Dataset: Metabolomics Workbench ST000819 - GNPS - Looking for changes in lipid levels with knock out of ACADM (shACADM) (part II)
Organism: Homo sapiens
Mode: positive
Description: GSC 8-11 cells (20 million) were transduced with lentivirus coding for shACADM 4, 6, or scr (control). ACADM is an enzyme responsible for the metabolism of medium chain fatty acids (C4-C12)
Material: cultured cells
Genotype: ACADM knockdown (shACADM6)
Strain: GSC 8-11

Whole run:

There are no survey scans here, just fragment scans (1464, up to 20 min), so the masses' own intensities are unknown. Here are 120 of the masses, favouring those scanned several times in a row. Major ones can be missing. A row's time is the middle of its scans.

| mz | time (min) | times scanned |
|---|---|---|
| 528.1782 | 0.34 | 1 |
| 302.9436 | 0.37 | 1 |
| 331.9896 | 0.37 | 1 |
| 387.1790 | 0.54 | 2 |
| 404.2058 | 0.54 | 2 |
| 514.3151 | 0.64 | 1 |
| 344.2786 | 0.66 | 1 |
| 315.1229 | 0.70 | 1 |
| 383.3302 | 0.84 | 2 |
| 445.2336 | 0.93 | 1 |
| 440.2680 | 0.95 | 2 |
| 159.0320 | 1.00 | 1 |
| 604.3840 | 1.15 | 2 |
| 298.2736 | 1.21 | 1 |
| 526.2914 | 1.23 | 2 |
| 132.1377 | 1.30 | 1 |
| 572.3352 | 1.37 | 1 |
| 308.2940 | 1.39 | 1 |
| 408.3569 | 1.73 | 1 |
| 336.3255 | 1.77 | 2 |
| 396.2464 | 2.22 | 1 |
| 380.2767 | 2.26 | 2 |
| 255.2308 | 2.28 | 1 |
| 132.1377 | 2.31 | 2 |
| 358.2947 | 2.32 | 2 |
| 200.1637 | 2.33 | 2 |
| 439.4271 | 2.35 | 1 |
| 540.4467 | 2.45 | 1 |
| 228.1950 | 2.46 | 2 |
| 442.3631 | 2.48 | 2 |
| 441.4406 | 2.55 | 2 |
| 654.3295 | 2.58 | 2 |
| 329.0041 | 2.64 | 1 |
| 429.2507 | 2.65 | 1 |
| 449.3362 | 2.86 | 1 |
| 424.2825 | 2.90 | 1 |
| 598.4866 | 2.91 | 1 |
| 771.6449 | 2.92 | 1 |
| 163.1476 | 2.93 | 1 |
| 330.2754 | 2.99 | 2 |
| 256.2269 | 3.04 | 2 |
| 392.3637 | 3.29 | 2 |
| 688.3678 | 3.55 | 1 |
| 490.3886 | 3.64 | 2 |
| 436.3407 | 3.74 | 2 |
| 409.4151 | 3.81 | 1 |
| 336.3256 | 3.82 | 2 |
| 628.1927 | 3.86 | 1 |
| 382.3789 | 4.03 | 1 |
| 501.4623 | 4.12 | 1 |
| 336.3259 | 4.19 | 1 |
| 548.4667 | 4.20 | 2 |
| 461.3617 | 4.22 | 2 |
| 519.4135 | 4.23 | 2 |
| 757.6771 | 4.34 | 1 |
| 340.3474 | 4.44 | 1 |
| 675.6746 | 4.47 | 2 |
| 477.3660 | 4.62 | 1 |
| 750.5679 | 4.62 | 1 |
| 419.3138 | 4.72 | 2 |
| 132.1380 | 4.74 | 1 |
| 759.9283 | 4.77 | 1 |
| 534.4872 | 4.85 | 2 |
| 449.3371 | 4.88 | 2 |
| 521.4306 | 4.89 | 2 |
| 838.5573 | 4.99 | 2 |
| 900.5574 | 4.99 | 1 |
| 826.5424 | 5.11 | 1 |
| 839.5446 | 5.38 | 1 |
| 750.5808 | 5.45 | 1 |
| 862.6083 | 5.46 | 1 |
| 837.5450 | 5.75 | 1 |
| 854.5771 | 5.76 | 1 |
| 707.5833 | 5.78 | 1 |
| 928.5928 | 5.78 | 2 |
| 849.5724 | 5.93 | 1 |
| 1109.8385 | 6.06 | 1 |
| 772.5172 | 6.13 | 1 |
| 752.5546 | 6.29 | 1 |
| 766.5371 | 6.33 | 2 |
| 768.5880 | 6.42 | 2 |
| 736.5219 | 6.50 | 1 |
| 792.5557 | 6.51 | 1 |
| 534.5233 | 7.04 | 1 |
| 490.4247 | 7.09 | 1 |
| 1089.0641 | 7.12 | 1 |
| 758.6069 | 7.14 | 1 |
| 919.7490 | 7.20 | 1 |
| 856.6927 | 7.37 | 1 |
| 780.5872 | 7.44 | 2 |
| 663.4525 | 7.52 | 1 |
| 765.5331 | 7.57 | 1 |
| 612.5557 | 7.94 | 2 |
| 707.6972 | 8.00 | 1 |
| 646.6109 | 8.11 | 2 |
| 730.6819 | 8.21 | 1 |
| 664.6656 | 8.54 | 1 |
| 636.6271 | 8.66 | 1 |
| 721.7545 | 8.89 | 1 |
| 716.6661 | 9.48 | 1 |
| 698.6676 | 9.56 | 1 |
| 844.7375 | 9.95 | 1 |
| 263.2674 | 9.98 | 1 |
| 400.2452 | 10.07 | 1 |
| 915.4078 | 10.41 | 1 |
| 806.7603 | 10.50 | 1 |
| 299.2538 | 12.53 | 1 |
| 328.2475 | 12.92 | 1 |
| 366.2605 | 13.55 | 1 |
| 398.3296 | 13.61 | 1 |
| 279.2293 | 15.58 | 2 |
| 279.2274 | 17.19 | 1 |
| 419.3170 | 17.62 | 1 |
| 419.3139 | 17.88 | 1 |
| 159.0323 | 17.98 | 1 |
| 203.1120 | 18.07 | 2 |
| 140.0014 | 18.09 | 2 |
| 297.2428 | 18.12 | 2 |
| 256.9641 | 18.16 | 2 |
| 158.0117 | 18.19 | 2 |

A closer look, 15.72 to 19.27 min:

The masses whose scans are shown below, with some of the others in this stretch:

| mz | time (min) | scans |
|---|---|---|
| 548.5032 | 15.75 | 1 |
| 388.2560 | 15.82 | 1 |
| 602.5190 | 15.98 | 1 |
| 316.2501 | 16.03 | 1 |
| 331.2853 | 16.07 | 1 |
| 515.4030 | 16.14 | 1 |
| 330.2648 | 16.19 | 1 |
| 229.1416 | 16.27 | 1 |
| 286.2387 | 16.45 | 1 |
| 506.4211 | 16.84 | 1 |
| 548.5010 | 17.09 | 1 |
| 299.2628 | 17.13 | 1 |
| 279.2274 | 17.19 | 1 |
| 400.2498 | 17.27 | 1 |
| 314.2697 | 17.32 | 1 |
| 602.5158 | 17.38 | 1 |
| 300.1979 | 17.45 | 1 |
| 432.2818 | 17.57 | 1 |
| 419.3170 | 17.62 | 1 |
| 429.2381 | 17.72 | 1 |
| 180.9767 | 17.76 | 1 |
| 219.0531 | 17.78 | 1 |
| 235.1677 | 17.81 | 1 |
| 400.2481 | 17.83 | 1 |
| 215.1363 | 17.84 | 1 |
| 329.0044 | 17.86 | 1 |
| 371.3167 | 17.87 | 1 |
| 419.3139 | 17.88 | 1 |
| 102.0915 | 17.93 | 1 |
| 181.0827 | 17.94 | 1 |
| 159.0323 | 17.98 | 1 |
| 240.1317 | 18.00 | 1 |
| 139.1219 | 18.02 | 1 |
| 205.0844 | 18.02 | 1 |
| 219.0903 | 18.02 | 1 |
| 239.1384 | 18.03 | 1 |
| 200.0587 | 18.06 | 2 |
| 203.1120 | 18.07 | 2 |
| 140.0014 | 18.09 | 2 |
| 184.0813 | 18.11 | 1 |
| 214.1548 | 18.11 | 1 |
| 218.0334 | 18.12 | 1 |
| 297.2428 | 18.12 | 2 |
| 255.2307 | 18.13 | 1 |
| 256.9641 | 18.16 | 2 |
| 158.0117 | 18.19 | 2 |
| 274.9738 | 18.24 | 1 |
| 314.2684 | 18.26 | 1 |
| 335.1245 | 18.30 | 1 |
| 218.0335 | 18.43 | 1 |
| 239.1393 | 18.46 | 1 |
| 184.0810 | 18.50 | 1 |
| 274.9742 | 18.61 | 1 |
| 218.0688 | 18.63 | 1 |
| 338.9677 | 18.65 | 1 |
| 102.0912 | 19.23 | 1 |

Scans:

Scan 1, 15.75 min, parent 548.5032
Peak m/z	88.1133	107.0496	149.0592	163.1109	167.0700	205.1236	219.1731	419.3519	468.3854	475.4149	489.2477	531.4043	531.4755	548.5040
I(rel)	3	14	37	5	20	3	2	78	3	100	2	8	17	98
Likely Irganox 1076, CCCCCCCCCCCCCCCCCCOC(=O)CCc1cc(C(C)(C)C)c(O)c(C(C)(C)C)c1 or a close isomer (C35H62O3, [M+NH4]+). (p = 0.87).
Structure candidates for C35H62O3 [M+NH4]+, most likely first:
  Irganox 1076, CCCCCCCCCCCCCCCCCCOC(=O)CCc1cc(C(C)(C)C)c(O)c(C(C)(C)C)c1: 0.39
  octadecyl 3-(2,3-ditert-butyl-4-hydroxyphenyl)propanoate, CCCCCCCCCCCCCCCCCCOC(=O)CCc1ccc(O)c(C(C)(C)C)c1C(C)(C)C: 0.03
  other: 0.58
Peak formulas, by exact mass:
  107.0496: C7H7O+
  149.0592: C9H9O2+
  163.1109: C11H15O+
  167.0700: C9H11O3+
  419.3519: C27H47O3+
  475.4149: C31H55O3+
  531.4755: C35H63O3+
  548.5040: precursor

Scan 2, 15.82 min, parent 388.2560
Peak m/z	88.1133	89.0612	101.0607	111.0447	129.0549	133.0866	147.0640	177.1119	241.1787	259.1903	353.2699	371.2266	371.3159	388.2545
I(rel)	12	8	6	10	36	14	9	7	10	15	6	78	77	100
Likely Octaethylene glycol, OCCOCCOCCOCCOCCOCCOCCOCCO or a close isomer (C16H34O9, [M+NH4]+). (p = 0.73).
Structure candidates for C16H34O9 [M+NH4]+, most likely first:
  Octaethylene glycol, OCCOCCOCCOCCOCCOCCOCCOCCO: 0.37
  other: 0.63
Peak formulas, by exact mass:
  101.0607: C5H9O2+
  111.0447: C6H7O2+
  129.0549: C6H9O3+
  133.0866: C6H13O3+
  147.0640: C6H11O4+
  177.1119: C8H17O4+
  241.1787: C14H25O3+
  259.1903: C14H27O4+
  371.2266: C16H35O9+
  388.2545: precursor

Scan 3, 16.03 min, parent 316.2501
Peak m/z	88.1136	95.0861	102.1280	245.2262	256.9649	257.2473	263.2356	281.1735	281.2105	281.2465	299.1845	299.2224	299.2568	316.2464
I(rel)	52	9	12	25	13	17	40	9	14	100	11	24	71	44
Best ion formula, uncertain: C17H34NO4+. Some main peaks are unassigned, so the spectrum may be mixed.

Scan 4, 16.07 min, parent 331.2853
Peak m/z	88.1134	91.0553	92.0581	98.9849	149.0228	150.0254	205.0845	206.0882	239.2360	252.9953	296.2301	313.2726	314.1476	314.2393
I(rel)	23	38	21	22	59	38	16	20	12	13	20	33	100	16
Ion formula C19H39O4+; adduct and structure open.

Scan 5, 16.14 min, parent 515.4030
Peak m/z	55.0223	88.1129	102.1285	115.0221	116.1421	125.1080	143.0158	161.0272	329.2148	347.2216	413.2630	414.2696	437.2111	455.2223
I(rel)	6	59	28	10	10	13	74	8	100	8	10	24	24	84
By mass alone: 125.1080 C7H13N2+, 102.1285 C6H16N+, 88.1129 C5H14N+. No formula scored well. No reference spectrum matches.

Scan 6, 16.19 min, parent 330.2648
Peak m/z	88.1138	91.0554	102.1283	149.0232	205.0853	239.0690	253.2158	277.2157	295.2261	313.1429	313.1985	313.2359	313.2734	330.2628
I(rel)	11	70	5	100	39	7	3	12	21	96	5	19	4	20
Ion formula C18H36NO4+; adduct and structure open.

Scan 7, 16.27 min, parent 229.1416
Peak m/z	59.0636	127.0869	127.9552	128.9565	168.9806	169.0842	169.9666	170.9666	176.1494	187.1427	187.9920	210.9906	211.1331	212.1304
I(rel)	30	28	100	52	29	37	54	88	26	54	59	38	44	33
No formula scored well. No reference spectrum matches.

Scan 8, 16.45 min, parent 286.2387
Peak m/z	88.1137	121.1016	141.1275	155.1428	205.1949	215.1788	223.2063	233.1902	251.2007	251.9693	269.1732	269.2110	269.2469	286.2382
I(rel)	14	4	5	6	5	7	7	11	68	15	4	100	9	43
Best ion formula, uncertain: C16H32NO3+. (p = 0.80).
Peak formulas, by exact mass:
  121.1016: C9H13+
  141.1275: C9H17O+
  155.1428: C10H19O+
  205.1949: C15H25+
  215.1788: C16H23+
  223.2063: C15H27O+
  233.1902: C16H25O+
  251.2007: C16H27O2+
  269.2110: C16H29O3+
  286.2382: precursor

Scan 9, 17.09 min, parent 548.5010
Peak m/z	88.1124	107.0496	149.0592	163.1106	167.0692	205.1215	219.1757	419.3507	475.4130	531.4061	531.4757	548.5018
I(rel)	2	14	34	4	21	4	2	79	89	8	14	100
Likely Irganox 1076, CCCCCCCCCCCCCCCCCCOC(=O)CCc1cc(C(C)(C)C)c(O)c(C(C)(C)C)c1 or a close isomer (C35H62O3, [M+NH4]+). (p = 0.87).
Structure candidates for C35H62O3 [M+NH4]+, most likely first:
  Irganox 1076, CCCCCCCCCCCCCCCCCCOC(=O)CCc1cc(C(C)(C)C)c(O)c(C(C)(C)C)c1: 0.39
  octadecyl 3-(2,3-ditert-butyl-4-hydroxyphenyl)propanoate, CCCCCCCCCCCCCCCCCCOC(=O)CCc1ccc(O)c(C(C)(C)C)c1C(C)(C)C: 0.03
  other: 0.58
Peak formulas, by exact mass:
  107.0496: C7H7O+
  149.0592: C9H9O2+
  163.1106: C11H15O+
  167.0692: C9H11O3+
  205.1215: C13H17O2+
  419.3507: C27H47O3+
  475.4130: C31H55O3+
  531.4757: C35H63O3+
  548.5018: precursor

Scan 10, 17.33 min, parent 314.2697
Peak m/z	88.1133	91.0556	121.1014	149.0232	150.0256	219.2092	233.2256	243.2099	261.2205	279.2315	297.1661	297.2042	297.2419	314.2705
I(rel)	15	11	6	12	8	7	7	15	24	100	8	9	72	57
C18H36NO3+; most likely C18H32O3 as [M+NH4]+. No structure assigned. (p = 0.85).
Peak formulas, by exact mass:
  121.1014: C9H13+
  219.2092: C16H27+
  233.2256: C17H29+
  243.2099: C18H27+
  261.2205: C18H29O+
  279.2315: C18H31O2+
  297.2419: C18H33O3+
  314.2705: precursor

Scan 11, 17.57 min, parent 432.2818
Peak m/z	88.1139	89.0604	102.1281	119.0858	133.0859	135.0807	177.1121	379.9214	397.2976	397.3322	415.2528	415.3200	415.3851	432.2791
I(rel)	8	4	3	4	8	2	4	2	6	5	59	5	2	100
By mass alone: 119.0858 C9H11+, 102.1281 C6H16N+, 89.0604 C4H9O2+. No formula scored well. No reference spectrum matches.

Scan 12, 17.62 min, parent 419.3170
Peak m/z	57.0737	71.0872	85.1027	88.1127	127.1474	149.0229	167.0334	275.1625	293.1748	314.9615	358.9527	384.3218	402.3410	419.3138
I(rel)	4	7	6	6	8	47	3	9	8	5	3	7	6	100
By mass alone: 127.1474 C9H19+, 88.1127 C5H14N+. No formula scored well. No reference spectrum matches.

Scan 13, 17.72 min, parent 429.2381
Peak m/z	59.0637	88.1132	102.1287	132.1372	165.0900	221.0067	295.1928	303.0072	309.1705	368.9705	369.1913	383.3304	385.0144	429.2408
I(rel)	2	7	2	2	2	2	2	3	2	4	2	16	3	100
By mass alone: 132.1372 C7H18NO+, 102.1287 C6H16N+. No formula scored well. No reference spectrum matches.

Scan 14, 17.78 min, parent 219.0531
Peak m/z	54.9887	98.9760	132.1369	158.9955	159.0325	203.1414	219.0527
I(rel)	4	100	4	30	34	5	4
Reads as metal adduct ion. (p = 0.60)

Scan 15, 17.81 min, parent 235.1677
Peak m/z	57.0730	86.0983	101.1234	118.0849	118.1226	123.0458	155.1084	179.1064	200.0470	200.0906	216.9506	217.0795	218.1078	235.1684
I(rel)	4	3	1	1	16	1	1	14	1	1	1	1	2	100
Precursor loses C4H8 to 179.1064. No formula scored well. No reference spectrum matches.

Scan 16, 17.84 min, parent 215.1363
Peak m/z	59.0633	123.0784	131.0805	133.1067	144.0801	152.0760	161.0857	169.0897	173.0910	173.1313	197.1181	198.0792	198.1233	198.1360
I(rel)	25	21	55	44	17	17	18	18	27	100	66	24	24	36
By mass alone: 131.0805 C5H11N2O2+. No formula scored well. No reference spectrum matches.

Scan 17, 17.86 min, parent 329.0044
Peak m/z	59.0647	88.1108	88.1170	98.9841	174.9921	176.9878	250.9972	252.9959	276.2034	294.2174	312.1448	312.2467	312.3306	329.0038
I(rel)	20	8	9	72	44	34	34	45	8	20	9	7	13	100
No formula scored well. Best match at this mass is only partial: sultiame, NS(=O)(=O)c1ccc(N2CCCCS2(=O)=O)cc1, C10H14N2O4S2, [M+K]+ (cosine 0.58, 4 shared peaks).

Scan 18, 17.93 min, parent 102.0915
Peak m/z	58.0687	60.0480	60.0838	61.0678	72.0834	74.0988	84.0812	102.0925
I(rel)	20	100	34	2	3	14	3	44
Best ion formula, uncertain: C5H12NO+.

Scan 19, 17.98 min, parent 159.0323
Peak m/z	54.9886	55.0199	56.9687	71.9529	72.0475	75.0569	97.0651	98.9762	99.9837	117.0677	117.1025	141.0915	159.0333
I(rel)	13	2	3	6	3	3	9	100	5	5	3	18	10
No formula scored well. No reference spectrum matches.

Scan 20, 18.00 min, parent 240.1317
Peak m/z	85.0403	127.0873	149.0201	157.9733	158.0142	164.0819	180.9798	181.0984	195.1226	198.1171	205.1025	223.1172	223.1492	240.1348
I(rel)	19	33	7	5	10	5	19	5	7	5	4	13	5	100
By mass alone: 127.0873 C6H11N2O+, 85.0403 C3H5N2O+. No formula scored well. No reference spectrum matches.

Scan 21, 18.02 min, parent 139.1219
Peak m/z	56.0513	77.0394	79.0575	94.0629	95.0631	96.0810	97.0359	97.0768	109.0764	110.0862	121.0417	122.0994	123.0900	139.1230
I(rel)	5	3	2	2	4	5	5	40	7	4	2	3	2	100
Best ion formula, uncertain: C8H15N2+. The call may need more than this one scan. (p = 0.75).
Peak formulas, by exact mass:
  96.0810: C6H10N+
  97.0768: C5H9N2+
  109.0764: C6H9N2+
  139.1230: precursor

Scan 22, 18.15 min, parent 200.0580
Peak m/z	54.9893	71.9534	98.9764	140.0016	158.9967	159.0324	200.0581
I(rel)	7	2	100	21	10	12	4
Likely calcium adduct ion: CaC7H14NO3+. (p = 0.58)

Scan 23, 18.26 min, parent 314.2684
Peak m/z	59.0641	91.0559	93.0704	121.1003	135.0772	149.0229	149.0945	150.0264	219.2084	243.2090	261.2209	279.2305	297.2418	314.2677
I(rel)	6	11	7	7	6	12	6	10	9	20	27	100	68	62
C18H36NO3+; most likely C18H32O3 as [M+NH4]+. No structure assigned. (p = 0.83).
Peak formulas, by exact mass:
  93.0704: C7H9+
  121.1003: C9H13+
  243.2090: C18H27+
  261.2209: C18H29O+
  279.2305: C18H31O2+
  297.2418: C18H33O3+
  314.2677: precursor

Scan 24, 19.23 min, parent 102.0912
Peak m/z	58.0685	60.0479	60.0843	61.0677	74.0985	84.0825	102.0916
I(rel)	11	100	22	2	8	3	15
Best ion formula, uncertain: C5H12NO+.

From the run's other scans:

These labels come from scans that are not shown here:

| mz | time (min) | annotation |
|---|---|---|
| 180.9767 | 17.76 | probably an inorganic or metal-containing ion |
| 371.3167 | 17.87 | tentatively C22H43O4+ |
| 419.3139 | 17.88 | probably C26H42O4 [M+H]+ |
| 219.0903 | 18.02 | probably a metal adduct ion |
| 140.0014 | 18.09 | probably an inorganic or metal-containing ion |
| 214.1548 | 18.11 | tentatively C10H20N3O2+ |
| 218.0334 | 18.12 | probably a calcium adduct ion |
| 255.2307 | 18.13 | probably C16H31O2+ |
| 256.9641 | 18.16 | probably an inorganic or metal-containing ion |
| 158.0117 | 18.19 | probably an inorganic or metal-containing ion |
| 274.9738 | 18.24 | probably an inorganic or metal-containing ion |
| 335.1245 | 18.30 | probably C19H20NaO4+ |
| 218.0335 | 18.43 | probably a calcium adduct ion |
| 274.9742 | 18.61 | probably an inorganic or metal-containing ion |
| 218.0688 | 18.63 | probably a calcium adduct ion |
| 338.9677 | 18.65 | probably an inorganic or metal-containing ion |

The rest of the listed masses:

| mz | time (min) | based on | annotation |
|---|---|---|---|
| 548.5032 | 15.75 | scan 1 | likely Irganox 1076 or an isomer, C35H62O3 [M+NH4]+, usually a lab contaminant |
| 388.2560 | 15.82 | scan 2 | likely Octaethylene glycol or an isomer, C16H34O9 [M+NH4]+, usually a lab contaminant |
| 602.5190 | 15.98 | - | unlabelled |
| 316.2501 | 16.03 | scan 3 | tentatively C17H34NO4+ (the spectrum may be mixed) |
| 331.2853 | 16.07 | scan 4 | probably C19H39O4+ |
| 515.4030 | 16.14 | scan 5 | unlabelled |
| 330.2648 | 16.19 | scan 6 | probably C18H36NO4+ |
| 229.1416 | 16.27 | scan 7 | unlabelled |
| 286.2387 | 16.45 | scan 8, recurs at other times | tentatively C16H32NO3+ (perhaps background, or a peak's tail) |
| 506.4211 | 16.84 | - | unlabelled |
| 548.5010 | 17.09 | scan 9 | likely Irganox 1076 or an isomer, C35H62O3 [M+NH4]+, usually a lab contaminant |
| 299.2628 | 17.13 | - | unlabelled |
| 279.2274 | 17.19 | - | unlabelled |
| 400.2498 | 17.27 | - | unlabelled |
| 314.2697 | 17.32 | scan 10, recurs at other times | probably C18H32O3 [M+NH4]+ (perhaps background, or a peak's tail) |
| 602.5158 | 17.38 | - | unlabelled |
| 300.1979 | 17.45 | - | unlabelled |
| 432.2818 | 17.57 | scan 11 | unlabelled |
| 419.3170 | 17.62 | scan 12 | unlabelled |
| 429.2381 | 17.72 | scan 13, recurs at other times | unlabelled (perhaps background, or a peak's tail) |
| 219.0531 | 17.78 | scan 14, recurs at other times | probably a metal adduct ion (perhaps background, or a peak's tail) |
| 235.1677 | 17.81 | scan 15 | unlabelled |
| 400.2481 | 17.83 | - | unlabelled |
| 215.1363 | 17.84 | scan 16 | unlabelled |
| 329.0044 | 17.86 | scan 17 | unlabelled |
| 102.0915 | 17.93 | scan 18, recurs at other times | tentatively C5H12NO+ (perhaps background, or a peak's tail) |
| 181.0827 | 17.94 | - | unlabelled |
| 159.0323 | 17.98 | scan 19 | unlabelled |
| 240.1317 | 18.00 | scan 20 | unlabelled |
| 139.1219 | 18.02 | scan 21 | tentatively C8H15N2+ |
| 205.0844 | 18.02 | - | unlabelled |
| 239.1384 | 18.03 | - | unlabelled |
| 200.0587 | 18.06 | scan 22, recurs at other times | probably a calcium adduct ion (perhaps background, or a peak's tail) |
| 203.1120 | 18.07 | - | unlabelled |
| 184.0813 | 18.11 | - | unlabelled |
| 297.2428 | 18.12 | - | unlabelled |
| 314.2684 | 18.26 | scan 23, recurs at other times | probably C18H32O3 [M+NH4]+ (perhaps background, or a peak's tail) |
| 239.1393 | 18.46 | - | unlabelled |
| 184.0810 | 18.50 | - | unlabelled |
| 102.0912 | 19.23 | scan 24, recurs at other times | tentatively C5H12NO+ (perhaps background, or a peak's tail) |